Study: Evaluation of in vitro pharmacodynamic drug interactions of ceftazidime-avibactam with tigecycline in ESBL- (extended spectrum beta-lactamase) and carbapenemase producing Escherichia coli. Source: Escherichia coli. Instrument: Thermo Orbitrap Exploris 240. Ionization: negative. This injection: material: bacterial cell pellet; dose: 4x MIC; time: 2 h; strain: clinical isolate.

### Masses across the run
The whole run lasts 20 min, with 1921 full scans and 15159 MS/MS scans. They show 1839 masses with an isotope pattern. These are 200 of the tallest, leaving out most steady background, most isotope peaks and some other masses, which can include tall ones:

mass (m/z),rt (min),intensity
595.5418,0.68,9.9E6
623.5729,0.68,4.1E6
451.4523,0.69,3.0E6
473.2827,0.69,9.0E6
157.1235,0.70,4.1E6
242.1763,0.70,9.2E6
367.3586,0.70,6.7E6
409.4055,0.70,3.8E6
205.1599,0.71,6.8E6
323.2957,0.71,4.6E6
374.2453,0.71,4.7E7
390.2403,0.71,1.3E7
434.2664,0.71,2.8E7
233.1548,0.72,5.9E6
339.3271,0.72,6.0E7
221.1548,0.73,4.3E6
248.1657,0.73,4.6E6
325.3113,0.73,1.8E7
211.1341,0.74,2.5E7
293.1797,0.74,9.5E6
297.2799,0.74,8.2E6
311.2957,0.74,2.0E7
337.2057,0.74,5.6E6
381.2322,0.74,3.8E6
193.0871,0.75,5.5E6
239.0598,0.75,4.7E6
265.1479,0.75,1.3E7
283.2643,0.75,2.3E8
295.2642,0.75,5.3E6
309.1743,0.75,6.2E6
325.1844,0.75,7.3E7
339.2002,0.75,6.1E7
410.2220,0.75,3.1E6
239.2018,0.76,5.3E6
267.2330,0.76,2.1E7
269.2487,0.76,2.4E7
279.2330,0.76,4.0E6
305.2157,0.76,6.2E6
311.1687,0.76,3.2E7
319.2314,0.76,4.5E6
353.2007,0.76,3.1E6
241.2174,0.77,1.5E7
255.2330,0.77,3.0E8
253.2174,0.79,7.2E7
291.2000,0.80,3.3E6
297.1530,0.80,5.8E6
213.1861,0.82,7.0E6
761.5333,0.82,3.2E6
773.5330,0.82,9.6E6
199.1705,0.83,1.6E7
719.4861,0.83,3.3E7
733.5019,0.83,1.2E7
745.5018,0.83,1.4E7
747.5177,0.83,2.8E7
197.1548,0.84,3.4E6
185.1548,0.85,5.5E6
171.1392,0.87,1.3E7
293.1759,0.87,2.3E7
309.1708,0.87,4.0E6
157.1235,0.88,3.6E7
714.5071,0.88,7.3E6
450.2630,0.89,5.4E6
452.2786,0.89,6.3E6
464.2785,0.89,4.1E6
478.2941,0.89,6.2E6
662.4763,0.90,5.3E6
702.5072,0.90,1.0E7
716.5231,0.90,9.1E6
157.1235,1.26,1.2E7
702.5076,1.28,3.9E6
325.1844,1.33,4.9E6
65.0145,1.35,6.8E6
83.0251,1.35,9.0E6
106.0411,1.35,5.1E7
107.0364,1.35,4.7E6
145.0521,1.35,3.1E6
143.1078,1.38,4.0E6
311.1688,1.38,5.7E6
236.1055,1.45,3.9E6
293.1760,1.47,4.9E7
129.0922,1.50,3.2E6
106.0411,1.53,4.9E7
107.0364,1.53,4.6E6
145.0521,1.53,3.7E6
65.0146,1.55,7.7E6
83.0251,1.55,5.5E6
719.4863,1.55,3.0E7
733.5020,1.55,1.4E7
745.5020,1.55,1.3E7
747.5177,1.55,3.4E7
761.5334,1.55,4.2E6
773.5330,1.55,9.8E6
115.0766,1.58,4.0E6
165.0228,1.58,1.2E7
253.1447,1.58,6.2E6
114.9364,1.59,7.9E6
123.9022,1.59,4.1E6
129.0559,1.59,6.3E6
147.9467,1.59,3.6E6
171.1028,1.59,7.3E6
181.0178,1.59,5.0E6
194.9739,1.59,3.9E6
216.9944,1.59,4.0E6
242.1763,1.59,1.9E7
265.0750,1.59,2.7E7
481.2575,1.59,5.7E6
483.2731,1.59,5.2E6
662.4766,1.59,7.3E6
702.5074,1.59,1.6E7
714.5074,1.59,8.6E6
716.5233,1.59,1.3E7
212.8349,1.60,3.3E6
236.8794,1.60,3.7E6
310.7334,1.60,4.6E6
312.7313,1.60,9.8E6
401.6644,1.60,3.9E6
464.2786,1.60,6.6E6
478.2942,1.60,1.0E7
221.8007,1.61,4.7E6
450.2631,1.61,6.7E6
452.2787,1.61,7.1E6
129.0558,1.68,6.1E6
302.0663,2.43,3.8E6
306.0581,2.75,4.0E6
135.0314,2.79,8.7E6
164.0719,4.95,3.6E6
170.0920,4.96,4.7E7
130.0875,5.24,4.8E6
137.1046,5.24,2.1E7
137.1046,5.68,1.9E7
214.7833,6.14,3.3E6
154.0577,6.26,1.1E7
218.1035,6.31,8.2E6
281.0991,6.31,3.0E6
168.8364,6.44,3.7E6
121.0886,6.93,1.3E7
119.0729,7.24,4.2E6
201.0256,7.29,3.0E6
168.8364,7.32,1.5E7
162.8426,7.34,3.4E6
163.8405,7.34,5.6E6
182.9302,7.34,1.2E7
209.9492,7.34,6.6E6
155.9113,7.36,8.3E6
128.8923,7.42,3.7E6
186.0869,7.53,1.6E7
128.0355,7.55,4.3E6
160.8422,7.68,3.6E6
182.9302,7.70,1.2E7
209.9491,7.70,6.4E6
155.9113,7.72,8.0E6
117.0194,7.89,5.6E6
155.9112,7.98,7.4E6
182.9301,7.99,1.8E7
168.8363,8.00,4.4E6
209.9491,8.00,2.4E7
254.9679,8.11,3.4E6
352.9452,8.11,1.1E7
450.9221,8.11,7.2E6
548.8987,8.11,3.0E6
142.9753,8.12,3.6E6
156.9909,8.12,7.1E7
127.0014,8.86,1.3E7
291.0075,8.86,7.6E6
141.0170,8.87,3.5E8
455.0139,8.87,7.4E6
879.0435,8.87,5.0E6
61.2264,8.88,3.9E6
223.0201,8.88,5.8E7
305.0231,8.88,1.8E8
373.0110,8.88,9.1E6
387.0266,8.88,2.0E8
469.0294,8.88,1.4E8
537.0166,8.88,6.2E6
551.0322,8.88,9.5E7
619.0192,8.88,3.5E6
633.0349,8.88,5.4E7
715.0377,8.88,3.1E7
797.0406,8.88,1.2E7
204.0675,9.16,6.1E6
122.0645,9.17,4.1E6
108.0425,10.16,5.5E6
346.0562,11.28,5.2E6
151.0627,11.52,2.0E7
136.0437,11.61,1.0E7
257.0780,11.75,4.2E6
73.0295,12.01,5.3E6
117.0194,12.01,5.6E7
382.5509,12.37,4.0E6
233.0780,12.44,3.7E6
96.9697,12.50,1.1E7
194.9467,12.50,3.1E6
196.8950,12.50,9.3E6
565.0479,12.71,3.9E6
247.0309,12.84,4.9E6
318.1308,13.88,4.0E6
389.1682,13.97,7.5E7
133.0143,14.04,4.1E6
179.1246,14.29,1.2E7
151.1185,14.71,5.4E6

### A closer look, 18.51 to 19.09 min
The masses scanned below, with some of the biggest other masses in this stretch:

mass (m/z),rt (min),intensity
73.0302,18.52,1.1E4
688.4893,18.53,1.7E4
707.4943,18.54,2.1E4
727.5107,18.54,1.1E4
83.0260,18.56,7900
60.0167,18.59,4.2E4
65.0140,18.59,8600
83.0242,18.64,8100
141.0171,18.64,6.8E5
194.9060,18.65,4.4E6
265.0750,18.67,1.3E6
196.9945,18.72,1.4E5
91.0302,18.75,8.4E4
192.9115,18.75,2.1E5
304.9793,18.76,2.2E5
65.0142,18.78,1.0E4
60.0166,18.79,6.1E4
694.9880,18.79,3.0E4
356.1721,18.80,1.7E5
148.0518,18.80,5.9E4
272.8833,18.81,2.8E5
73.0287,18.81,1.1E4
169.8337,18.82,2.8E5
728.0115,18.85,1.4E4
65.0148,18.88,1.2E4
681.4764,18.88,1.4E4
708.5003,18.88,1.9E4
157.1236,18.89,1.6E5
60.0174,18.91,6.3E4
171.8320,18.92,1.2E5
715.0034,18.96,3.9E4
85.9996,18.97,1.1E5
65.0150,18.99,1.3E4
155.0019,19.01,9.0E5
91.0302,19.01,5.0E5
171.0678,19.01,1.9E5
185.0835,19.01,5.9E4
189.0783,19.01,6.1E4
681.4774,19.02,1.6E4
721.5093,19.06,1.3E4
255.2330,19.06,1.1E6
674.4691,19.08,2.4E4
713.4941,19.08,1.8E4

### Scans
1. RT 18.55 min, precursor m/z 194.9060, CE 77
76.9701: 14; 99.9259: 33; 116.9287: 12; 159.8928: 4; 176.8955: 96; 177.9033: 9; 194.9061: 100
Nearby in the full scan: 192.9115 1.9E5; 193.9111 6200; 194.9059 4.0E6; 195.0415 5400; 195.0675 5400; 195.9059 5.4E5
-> Likely inorganic or metal-containing ion. Confidence 0.80.

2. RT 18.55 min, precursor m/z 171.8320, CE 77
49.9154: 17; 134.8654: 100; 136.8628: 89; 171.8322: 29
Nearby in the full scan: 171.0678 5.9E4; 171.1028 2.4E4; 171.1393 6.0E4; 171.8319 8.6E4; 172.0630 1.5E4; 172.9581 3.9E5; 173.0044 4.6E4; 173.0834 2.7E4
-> Likely inorganic or metal-containing ion. This scan alone may not settle the call. Confidence 0.78.

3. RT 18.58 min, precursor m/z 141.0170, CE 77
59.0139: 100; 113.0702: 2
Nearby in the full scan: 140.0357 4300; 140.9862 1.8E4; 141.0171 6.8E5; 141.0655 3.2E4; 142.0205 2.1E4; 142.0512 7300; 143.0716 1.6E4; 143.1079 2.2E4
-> Ion formula probably C4H4F3O2-. Confidence 0.54.
Possible structures for C4H5F3O2 [M-H]- (probability):
  CCOC(=O)C(F)(F)F: 28%
  other: 72%

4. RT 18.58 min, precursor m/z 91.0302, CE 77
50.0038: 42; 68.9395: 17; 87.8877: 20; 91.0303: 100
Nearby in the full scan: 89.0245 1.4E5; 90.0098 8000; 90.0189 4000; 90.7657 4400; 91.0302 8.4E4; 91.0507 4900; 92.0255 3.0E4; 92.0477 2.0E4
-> Likely formula C5H4N2 ([M-H]-, ion C5H3N2-). Confidence 0.84.
Possible structures for C5H4N2 [M-H]- (probability):
  Pyrrole-2-carbonitrile, N#Cc1ccc[nH]1: 37%
  1H-pyrrole-3-carbonitrile, N#Cc1cc[nH]c1: 6%
  other: 57%

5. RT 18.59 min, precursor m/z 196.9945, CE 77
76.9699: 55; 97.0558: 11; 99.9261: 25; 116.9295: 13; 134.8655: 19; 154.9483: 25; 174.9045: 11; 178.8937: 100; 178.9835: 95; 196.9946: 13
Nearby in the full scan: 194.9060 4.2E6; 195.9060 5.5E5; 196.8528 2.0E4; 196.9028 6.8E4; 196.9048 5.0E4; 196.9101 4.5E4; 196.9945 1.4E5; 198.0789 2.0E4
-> Likely inorganic or metal-containing ion. Confidence 0.80. The spectrum may be mixed.

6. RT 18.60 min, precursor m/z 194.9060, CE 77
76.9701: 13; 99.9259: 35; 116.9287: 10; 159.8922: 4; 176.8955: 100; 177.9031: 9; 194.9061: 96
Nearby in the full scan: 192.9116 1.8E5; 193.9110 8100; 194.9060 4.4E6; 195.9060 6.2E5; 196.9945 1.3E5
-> Likely inorganic or metal-containing ion. Confidence 0.80.

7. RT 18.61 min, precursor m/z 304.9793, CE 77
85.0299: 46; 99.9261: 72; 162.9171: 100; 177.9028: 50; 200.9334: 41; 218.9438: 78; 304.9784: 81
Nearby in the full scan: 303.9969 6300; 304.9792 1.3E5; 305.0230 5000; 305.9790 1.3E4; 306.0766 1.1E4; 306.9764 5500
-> Likely inorganic or metal-containing ion. Confidence 0.80.

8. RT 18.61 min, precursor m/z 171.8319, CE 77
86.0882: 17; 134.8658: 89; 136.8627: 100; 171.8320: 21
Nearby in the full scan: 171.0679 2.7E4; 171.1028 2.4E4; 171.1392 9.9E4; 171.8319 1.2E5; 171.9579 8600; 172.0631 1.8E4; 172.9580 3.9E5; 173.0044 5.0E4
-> Likely inorganic or metal-containing ion. This scan alone may not settle the call. Confidence 0.78.

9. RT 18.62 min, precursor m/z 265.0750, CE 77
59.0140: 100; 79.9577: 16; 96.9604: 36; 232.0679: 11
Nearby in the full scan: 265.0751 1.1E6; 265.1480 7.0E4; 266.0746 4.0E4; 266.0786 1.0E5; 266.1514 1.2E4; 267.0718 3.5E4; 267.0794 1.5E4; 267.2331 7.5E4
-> Likely formula C10H18O6S ([M-H]-, ion C10H17O6S-). This scan alone may not settle the call. Confidence 0.78.

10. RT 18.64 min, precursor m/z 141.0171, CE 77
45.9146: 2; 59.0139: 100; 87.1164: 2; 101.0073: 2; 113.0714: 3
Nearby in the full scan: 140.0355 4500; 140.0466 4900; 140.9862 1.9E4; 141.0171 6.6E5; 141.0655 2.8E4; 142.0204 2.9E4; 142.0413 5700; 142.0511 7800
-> Ion formula probably C4H6NaO4-. This ion alone may not settle the call. Confidence 0.85.

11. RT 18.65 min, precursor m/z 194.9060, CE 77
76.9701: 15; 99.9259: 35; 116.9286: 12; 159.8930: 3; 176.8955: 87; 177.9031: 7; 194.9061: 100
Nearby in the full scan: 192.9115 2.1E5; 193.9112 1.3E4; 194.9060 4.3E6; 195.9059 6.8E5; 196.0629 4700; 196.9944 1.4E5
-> Likely inorganic or metal-containing ion. Confidence 0.80.

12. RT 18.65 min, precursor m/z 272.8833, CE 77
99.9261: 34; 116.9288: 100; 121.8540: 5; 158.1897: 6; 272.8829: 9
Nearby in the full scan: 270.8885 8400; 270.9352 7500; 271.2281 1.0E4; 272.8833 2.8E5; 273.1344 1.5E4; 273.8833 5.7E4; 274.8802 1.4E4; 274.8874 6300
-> Likely inorganic or metal-containing ion. Confidence 0.65.

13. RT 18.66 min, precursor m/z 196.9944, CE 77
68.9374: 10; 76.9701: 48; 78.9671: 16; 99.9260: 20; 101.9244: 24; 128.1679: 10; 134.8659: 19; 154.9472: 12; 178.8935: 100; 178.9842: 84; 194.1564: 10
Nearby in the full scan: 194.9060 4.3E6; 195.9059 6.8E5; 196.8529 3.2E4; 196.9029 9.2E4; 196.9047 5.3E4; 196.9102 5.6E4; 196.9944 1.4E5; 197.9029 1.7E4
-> Likely inorganic or metal-containing ion. Confidence 0.80. The spectrum may be mixed.

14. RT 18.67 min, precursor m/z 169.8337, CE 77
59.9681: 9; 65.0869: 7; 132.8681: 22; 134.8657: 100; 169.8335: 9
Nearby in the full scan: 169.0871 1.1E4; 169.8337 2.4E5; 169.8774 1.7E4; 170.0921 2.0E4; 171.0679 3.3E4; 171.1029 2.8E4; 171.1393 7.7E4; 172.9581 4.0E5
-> Likely inorganic or metal-containing ion. Confidence 0.65.

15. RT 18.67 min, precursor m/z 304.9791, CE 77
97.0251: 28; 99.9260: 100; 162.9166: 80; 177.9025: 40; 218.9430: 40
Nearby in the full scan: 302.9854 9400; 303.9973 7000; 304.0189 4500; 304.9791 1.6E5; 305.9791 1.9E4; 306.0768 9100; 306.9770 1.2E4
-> Likely inorganic or metal-containing ion. Confidence 0.80.

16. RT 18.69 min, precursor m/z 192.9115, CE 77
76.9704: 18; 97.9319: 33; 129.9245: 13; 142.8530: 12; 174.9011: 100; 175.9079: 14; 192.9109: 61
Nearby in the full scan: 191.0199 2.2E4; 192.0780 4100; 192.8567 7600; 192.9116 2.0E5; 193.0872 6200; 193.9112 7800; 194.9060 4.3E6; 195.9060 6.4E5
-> Likely inorganic or metal-containing ion. This scan alone may not settle the call. Confidence 0.78.

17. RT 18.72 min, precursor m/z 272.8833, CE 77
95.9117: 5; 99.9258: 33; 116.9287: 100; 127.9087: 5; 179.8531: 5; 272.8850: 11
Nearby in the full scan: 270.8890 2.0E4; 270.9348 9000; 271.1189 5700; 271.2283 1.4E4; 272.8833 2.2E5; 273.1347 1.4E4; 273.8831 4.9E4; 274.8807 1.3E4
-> Likely inorganic or metal-containing ion. Confidence 0.65.

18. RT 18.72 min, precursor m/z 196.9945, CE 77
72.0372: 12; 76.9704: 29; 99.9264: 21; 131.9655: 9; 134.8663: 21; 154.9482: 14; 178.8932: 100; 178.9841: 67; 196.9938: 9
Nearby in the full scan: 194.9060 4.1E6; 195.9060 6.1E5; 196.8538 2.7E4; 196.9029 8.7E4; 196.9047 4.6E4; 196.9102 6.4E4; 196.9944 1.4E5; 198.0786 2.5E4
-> Likely inorganic or metal-containing ion. Confidence 0.80. The spectrum may be mixed.

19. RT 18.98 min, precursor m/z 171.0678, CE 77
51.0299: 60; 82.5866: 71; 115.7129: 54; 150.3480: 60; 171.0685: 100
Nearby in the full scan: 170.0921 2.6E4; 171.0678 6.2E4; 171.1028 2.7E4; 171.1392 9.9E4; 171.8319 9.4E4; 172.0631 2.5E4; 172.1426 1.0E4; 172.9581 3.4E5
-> The ion is C9H7N4-. This scan alone may not settle the call. The spectrum may be mixed.

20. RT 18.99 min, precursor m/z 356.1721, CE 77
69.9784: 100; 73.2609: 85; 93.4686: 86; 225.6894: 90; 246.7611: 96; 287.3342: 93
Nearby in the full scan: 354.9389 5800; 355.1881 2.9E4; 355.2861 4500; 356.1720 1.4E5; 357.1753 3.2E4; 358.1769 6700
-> Ion formula probably C17H26NO7-. This scan alone may not settle the call. Much of the strong signal is not assigned to this ion.

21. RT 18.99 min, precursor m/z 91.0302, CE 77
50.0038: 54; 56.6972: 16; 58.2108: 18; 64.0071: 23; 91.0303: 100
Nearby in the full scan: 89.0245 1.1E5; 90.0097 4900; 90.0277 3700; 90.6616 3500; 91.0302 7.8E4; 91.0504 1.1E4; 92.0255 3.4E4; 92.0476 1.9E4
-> Likely formula C5H4N2 ([M-H]-, ion C5H3N2-). This scan alone may not settle the call. Confidence 0.83.
Possible structures for C5H4N2 [M-H]- (probability):
  Pyrrole-2-carbonitrile, N#Cc1ccc[nH]1: 12%
  2-isocyanobut-2-enenitrile, [C-]#[N+]C(C#N)=CC: 7%
  1H-pyrrole-3-carbonitrile, N#Cc1cc[nH]c1: 4%
  other: 77%

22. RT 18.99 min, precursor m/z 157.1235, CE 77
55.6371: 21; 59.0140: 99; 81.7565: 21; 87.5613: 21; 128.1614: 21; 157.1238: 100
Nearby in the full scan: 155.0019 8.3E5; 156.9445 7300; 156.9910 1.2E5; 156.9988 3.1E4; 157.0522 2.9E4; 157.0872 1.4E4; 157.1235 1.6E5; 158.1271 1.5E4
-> Likely formula C9H18O2 ([M-H]-, ion C9H17O2-). This scan alone may not settle the call. Confidence 0.78. The spectrum may be mixed.
Possible structures for C9H18O2 [M-H]- (probability):
  Heptyl acetate, CCCCCCCOC(C)=O: 29%
  other: 71%

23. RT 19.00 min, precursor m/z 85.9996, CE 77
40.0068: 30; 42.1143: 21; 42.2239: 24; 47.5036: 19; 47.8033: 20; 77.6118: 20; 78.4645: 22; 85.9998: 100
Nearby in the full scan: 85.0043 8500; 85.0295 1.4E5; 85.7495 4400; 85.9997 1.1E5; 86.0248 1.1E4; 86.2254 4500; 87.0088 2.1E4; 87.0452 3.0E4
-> The ion is CN3O2-. This scan alone may not settle the call.

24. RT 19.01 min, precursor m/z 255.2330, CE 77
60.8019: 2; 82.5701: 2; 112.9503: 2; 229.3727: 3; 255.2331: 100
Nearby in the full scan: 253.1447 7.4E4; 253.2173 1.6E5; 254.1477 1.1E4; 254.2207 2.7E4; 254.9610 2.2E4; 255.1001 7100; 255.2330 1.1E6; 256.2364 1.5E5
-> The ion is C16H31O2-. This scan alone may not settle the call.

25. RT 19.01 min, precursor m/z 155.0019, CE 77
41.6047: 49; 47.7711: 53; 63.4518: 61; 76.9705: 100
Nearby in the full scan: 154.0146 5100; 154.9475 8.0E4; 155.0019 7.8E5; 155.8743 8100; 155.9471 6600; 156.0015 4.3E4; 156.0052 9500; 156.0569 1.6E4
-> The ion is C3H7O5S-. This scan alone may not settle the call.

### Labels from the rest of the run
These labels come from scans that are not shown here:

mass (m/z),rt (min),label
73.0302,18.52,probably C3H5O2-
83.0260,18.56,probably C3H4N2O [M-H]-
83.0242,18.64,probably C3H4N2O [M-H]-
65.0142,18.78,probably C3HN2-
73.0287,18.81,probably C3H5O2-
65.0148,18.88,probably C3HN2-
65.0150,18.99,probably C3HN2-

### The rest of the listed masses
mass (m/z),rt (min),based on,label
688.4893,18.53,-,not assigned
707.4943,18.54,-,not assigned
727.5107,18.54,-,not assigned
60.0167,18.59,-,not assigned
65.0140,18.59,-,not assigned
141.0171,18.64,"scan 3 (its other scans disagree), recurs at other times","tentatively C4H4F3O2- (perhaps background, or a peak's tail)"
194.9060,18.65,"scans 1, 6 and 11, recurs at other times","probably an inorganic or metal-containing ion (perhaps background, or a peak's tail)"
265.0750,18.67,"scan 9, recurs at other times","probably C10H18O6S [M-H]- (perhaps background, or a peak's tail)"
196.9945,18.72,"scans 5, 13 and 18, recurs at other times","probably an inorganic or metal-containing ion (perhaps background, or a peak's tail)"
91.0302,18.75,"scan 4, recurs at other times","probably C5H4N2 [M-H]- (perhaps background, or a peak's tail)"
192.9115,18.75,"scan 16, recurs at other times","probably an inorganic or metal-containing ion (perhaps background, or a peak's tail)"
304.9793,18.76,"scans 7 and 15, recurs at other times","probably an inorganic or metal-containing ion (perhaps background, or a peak's tail)"
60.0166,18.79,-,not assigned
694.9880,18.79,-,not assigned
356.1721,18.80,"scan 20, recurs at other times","tentatively C17H26NO7- (the spectrum may be mixed) (perhaps background, or a peak's tail)"
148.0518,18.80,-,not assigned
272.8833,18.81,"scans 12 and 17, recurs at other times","probably an inorganic or metal-containing ion (perhaps background, or a peak's tail)"
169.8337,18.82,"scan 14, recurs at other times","probably an inorganic or metal-containing ion (perhaps background, or a peak's tail)"
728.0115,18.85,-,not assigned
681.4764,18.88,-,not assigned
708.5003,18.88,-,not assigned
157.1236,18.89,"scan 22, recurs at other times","probably C9H18O2 [M-H]- (the spectrum may be mixed) (perhaps background, or a peak's tail)"
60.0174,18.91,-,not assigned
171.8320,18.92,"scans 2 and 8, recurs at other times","probably an inorganic or metal-containing ion (perhaps background, or a peak's tail)"
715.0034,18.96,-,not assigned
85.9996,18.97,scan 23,probably CN3O2-
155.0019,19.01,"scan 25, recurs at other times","probably C3H7O5S- (perhaps background, or a peak's tail)"
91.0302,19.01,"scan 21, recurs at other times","probably C5H4N2 [M-H]- (perhaps background, or a peak's tail)"
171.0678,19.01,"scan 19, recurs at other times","probably C9H7N4- (the spectrum may be mixed) (perhaps background, or a peak's tail)"
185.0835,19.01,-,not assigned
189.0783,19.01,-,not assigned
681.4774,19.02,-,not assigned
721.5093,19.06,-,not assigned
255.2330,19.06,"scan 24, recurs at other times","probably C16H31O2- (perhaps background, or a peak's tail)"
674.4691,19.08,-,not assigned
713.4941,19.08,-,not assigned